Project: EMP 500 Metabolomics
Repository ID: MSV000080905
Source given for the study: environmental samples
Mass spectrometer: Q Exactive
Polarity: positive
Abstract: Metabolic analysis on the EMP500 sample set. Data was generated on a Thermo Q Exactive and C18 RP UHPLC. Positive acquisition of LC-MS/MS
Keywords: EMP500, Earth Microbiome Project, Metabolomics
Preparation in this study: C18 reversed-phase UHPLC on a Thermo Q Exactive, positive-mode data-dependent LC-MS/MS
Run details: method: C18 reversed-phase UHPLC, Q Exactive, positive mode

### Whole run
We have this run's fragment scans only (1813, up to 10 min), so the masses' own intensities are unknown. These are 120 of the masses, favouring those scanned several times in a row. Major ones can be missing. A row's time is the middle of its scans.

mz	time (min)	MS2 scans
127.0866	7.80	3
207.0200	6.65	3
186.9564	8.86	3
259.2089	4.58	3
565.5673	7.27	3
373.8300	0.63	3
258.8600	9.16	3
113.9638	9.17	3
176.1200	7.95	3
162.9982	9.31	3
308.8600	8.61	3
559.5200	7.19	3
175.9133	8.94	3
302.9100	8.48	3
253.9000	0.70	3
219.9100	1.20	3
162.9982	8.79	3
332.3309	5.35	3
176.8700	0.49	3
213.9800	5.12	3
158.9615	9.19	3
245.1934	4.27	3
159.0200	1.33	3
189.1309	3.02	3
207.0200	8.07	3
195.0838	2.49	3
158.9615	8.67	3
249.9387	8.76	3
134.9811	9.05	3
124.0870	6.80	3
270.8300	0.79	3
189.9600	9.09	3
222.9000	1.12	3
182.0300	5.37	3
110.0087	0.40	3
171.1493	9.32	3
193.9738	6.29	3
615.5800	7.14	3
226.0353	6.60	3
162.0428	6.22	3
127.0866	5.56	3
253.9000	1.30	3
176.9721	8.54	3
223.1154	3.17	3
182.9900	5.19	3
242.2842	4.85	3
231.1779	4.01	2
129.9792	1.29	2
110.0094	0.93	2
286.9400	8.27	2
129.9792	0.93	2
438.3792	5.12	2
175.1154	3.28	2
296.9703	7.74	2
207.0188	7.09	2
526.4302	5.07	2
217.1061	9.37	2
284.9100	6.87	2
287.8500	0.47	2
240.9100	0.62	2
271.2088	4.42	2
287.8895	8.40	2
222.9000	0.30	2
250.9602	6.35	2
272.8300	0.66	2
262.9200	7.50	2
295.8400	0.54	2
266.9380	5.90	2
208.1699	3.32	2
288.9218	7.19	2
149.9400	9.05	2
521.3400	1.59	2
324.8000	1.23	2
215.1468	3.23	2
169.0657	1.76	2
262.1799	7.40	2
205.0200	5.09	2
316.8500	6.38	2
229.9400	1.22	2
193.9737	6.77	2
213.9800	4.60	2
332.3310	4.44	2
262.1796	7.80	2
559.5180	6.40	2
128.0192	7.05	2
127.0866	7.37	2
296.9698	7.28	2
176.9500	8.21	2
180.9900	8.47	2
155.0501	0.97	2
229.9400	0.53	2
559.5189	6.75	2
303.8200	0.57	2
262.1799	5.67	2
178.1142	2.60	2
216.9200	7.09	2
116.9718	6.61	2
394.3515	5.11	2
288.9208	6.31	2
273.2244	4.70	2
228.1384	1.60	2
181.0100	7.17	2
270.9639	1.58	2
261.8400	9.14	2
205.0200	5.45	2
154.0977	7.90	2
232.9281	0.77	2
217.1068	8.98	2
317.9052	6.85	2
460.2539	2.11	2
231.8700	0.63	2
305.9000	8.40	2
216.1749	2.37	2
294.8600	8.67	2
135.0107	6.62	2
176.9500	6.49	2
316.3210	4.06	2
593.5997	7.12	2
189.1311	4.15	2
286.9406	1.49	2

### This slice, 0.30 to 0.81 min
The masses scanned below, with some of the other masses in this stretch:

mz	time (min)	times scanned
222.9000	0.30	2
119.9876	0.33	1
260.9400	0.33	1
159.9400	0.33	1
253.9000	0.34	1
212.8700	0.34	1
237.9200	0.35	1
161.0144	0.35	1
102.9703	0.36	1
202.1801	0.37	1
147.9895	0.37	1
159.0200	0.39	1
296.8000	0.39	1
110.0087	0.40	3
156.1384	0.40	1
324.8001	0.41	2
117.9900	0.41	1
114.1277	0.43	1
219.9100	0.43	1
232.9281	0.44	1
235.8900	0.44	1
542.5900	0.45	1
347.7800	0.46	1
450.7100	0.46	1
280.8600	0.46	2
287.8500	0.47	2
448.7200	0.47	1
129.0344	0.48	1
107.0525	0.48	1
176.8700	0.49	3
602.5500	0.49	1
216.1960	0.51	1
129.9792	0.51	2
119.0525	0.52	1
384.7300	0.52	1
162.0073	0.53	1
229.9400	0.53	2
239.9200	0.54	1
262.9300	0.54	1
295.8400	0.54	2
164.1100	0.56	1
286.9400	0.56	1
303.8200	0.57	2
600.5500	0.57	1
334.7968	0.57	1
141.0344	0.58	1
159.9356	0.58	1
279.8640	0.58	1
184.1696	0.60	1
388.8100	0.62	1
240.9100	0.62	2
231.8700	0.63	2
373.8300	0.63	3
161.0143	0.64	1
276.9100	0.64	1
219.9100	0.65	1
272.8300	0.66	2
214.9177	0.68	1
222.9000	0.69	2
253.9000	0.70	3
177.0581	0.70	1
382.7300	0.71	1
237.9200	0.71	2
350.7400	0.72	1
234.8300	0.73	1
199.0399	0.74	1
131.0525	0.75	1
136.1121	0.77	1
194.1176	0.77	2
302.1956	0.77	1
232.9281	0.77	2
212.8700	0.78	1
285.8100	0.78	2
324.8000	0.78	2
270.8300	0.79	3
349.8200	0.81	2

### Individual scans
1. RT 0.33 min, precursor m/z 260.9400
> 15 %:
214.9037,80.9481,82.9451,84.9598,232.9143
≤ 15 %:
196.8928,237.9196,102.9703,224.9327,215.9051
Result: Likely inorganic or metal-containing ion. (p = 0.80)

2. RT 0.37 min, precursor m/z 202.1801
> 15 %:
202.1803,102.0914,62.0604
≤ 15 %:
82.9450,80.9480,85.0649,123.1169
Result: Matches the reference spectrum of 4-Hydroxy-1-(2-hydroxyethyl)-2,2,6,6-tetramethylpiperidine. Formula C11H23NO2, ion [M+H]+, structure CC1(C)CC(O)CC(C)(C)N1CCO.
Assigned peaks:
  62.0604: C2H8NO+ loss of C9H16O
  85.0649: C5H9O+ loss of C6H15NO
  102.0914: C5H12NO+ loss of C6H12O
  123.1169: C9H15+
  202.1803: C11H24NO2+ (precursor)

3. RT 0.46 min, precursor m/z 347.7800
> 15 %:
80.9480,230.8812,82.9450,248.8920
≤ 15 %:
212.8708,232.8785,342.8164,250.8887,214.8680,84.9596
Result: Likely inorganic or metal-containing ion. (p = 0.80)

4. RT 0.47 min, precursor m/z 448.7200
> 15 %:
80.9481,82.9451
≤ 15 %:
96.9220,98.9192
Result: Likely inorganic or metal-containing ion. (p = 0.65)

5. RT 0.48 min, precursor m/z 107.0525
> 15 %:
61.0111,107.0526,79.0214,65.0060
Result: C4H11OS+; most likely C4H10OS as [M+H]+. No structure assigned. (p = 0.97).
Assigned peaks:
  61.0111: C2H5S+ loss of C2H6O
  65.0060: CH5OS+ loss of C3H6
  79.0214: C2H7OS+ loss of C2H4
  107.0526: C4H11OS+ (precursor)
Candidates for C4H10OS [M+H]+, with the chance of each:
  Diethyl sulfoxide, CCS(=O)CC 31%
  C=[SH](=O)CCC 4%
  something else 65%

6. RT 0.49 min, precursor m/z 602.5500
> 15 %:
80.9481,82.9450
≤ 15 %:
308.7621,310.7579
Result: Likely inorganic or metal-containing ion. (p = 0.65)

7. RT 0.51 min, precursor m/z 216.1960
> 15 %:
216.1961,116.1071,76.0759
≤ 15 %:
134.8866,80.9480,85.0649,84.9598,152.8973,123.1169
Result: C12H26NO2+; most likely C12H25NO2 as [M+H]+. No structure assigned. (p = 0.98).
Assigned peaks:
  76.0759: C3H10NO+ loss of C9H16O
  85.0649: C5H9O+ loss of C7H17NO
  116.1071: C6H14NO+ loss of C6H12O
  123.1169: C9H15+
  216.1961: C12H26NO2+ (precursor)

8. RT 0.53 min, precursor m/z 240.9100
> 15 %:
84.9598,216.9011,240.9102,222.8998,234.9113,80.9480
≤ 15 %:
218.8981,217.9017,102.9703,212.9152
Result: Likely inorganic or metal-containing ion. (p = 0.80)

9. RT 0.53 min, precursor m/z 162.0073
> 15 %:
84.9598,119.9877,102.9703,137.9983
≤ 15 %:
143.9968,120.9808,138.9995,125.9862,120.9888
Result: Likely inorganic or metal-containing ion. (p = 0.80)

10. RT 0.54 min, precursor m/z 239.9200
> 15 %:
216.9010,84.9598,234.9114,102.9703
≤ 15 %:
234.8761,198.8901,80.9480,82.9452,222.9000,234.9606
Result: Likely inorganic or metal-containing ion. (p = 0.80)

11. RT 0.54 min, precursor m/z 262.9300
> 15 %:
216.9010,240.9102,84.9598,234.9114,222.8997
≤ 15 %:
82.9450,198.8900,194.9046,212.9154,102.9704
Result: Likely inorganic or metal-containing ion. (p = 0.80)

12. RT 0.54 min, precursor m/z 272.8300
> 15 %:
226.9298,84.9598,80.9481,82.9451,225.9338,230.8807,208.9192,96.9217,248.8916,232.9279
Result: Likely inorganic or metal-containing ion. (p = 0.80)

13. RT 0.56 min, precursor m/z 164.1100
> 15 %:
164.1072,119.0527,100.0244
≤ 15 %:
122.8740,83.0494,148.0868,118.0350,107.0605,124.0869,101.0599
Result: Best ion formula, uncertain: C10H14NO+.

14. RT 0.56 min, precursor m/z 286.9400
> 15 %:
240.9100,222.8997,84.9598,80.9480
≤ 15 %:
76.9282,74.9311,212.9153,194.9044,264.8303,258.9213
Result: Likely inorganic or metal-containing ion. (p = 0.80)

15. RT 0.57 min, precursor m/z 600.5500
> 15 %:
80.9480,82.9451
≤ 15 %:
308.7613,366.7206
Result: Likely inorganic or metal-containing ion. (p = 0.80)

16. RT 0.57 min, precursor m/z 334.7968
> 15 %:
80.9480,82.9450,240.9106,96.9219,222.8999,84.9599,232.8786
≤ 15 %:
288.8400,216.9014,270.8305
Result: Likely inorganic or metal-containing ion. (p = 0.80)

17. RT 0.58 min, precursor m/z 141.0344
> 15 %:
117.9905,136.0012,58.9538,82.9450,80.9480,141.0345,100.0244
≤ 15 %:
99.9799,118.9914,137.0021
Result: The ion is C5H10NaOS+. This ion alone may not settle the call. Some main peaks are unassigned, so the spectrum may be mixed.

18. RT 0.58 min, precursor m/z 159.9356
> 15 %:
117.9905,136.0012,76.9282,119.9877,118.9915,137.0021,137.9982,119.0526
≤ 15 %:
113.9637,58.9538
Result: Likely inorganic or metal-containing ion. (p = 0.80)

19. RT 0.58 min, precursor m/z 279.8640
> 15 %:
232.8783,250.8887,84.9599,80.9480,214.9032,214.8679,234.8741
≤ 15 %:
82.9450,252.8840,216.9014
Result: Likely inorganic or metal-containing ion. (p = 0.80)

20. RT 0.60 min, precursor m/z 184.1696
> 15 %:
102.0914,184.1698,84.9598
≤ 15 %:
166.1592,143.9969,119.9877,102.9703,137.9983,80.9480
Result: C11H22NO+; most likely C11H21NO as [M+H]+. No structure assigned. (p = 0.78).
Assigned peaks:
  102.0914: C5H12NO+ loss of C6H10
  166.1592: C11H20N+ loss of H2O
  184.1698: C11H22NO+ (precursor)

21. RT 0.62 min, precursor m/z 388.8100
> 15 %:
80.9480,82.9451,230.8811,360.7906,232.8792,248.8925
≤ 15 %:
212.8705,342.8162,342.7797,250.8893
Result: Likely inorganic or metal-containing ion. (p = 0.80)

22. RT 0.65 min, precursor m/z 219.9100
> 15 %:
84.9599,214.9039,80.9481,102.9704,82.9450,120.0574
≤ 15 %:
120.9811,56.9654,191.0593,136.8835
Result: Likely inorganic or metal-containing ion. (p = 0.80)

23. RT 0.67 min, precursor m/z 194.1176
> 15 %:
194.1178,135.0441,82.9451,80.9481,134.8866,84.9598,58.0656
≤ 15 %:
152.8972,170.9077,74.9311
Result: The ion is C11H16NO2+.

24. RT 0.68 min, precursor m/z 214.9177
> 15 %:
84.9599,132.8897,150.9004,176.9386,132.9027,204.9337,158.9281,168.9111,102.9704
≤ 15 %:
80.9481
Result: Likely inorganic or metal-containing ion. (p = 0.80)

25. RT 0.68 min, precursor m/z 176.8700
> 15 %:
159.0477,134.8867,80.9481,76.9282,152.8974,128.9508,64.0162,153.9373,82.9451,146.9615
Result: Likely inorganic or metal-containing ion. (p = 0.80)

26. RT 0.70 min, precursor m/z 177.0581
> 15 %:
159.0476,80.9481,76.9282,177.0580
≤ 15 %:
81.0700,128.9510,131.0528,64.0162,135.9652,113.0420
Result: Best ion formula, uncertain: C7H13O3S+. (p = 0.72).
Assigned peaks:
  81.0700: C6H9+ loss of CH4O3S
  113.0420: C6H9S+ loss of CH2O2 + H2O
  131.0528: C6H11OS+ loss of CH2O2
  159.0476: C7H11O2S+ loss of H2O
  177.0580: C7H13O3S+ (precursor)

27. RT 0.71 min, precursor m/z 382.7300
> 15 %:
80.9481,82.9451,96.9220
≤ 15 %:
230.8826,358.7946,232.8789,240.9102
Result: Likely inorganic or metal-containing ion. (p = 0.65)

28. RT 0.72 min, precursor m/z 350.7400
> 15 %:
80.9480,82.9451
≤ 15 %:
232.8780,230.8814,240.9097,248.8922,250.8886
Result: Likely inorganic or metal-containing ion. (p = 0.80)

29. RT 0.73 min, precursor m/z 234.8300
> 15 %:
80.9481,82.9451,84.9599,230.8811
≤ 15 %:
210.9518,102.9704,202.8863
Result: Likely inorganic or metal-containing ion. (p = 0.80)

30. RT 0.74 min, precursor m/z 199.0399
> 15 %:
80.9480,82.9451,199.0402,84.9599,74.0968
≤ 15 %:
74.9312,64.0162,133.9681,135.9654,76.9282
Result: The ion is C7H12NaO3S+. This ion alone may not settle the call. Some main peaks are unassigned, so the spectrum may be mixed.

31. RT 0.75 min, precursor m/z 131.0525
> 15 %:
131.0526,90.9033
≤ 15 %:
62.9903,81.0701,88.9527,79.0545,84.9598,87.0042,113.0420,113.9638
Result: C6H11OS+; most likely C6H10OS as [M+H]+. No structure assigned.

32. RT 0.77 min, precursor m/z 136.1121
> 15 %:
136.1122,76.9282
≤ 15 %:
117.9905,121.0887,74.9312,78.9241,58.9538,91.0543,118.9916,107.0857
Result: The ion is C9H14N+.

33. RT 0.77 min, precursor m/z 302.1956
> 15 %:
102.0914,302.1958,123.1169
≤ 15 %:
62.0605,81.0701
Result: [M+H]+ of C15H27NO5; best candidate, uncertain: CC1(C)CC(OC(=O)CCC(=O)O)CC(C)(C)N1CCO. (p = 0.66).
Assigned peaks:
  62.0605: C2H8NO+
  81.0701: C6H9+
  102.0914: C5H12NO+
  123.1169: C9H15+ loss of C6H13NO5
  302.1958: C15H28NO5+ (precursor)
Candidates for C15H27NO5 [M+H]+, with the chance of each:
  CC1(C)CC(OC(=O)CCC(=O)O)CC(C)(C)N1CCO 66%
  CC1(C)CC(O)CC(C)(C)N1CCOC(=O)CCC(=O)O 5%
  CCON1C(C)(C)CC(OC(=O)CCC(=O)O)CC1(C)C 4%
  CC(O)N1C(C)(C)CC(OC(=O)CCC(=O)O)CC1(C)C 3%
  something else 22%

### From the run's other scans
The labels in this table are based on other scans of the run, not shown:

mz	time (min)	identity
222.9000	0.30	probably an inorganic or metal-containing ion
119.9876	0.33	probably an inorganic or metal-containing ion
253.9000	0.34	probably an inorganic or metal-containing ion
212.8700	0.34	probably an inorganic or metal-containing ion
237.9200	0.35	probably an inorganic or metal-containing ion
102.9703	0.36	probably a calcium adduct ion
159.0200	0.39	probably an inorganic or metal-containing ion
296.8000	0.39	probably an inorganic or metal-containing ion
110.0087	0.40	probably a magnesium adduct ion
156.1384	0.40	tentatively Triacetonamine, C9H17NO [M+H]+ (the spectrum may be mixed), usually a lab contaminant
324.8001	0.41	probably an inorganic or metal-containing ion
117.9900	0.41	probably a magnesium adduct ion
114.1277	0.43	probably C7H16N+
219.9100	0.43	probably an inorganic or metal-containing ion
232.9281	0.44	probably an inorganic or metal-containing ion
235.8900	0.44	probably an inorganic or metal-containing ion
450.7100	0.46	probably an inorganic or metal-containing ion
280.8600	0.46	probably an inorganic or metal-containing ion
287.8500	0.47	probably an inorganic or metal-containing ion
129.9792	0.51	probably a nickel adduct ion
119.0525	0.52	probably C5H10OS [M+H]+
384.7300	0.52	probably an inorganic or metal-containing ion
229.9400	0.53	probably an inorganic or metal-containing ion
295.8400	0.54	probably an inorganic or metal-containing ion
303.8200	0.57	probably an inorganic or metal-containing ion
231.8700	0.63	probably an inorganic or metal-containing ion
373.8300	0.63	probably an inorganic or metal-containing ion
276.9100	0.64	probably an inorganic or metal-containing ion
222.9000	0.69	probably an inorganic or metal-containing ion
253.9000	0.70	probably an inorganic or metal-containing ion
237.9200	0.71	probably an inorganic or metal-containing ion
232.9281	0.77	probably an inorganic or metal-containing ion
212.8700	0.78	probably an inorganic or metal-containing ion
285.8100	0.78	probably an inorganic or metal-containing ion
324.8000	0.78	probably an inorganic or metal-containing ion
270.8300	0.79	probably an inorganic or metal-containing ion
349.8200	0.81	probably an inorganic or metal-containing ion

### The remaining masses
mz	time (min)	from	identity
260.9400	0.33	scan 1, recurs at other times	probably an inorganic or metal-containing ion (perhaps background, or a peak's tail)
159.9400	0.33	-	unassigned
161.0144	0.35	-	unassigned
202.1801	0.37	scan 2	putatively 4-Hydroxy-1-(2-hydroxyethyl)-2,2,6,6-tetramethylpiperidine, C11H23NO2 [M+H]+, usually a lab contaminant
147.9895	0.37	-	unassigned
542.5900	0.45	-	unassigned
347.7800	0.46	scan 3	probably an inorganic or metal-containing ion
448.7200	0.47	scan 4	probably an inorganic or metal-containing ion
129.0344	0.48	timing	probably [M+Na]+ of the molecule that gives 107.0525 (C4H10OS)
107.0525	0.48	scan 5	probably C4H10OS [M+H]+
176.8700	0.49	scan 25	probably an inorganic or metal-containing ion
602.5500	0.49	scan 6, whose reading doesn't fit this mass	unassigned
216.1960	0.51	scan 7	probably C12H25NO2 [M+H]+
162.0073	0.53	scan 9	probably an inorganic or metal-containing ion
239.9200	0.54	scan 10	probably an inorganic or metal-containing ion
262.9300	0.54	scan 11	probably an inorganic or metal-containing ion
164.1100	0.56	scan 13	tentatively C10H14NO+
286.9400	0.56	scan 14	probably an inorganic or metal-containing ion
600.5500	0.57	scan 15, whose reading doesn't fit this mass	unassigned
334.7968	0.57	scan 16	probably an inorganic or metal-containing ion
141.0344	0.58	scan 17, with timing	probably [M+Na]+ of the molecule that gives 119.0525 (C5H10OS)
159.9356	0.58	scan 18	probably an inorganic or metal-containing ion
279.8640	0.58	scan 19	probably an inorganic or metal-containing ion
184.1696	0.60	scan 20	probably C11H21NO [M+H]+
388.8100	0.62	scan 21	probably an inorganic or metal-containing ion
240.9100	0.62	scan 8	probably an inorganic or metal-containing ion
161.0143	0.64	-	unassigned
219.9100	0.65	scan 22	probably an inorganic or metal-containing ion
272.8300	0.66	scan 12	probably an inorganic or metal-containing ion
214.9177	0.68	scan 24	probably an inorganic or metal-containing ion
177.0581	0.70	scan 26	tentatively C7H13O3S+
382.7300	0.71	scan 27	probably an inorganic or metal-containing ion
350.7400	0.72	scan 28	probably an inorganic or metal-containing ion
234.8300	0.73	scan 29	probably an inorganic or metal-containing ion
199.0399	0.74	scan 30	probably C7H12NaO3S+ (the spectrum may be mixed)
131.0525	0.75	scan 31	probably C6H10OS [M+H]+
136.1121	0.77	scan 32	probably C9H14N+
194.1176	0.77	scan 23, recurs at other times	probably C11H16NO2+ (perhaps background, or a peak's tail)
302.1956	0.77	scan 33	tentatively CC1(C)CC(OC(=O)CCC(=O)O)CC(C)(C)N1CCO, C15H27NO5 [M+H]+, usually a lab contaminant

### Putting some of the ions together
- At 0.48 min, 2 masses probably come from one molecule, C4H10OS: 107.0525 [M+H]+ and 129.0344 [M+Na]+.
- At 0.52 min, 2 masses probably come from one molecule, C5H10OS: 119.0525 [M+H]+ and 141.0344 [M+Na]+.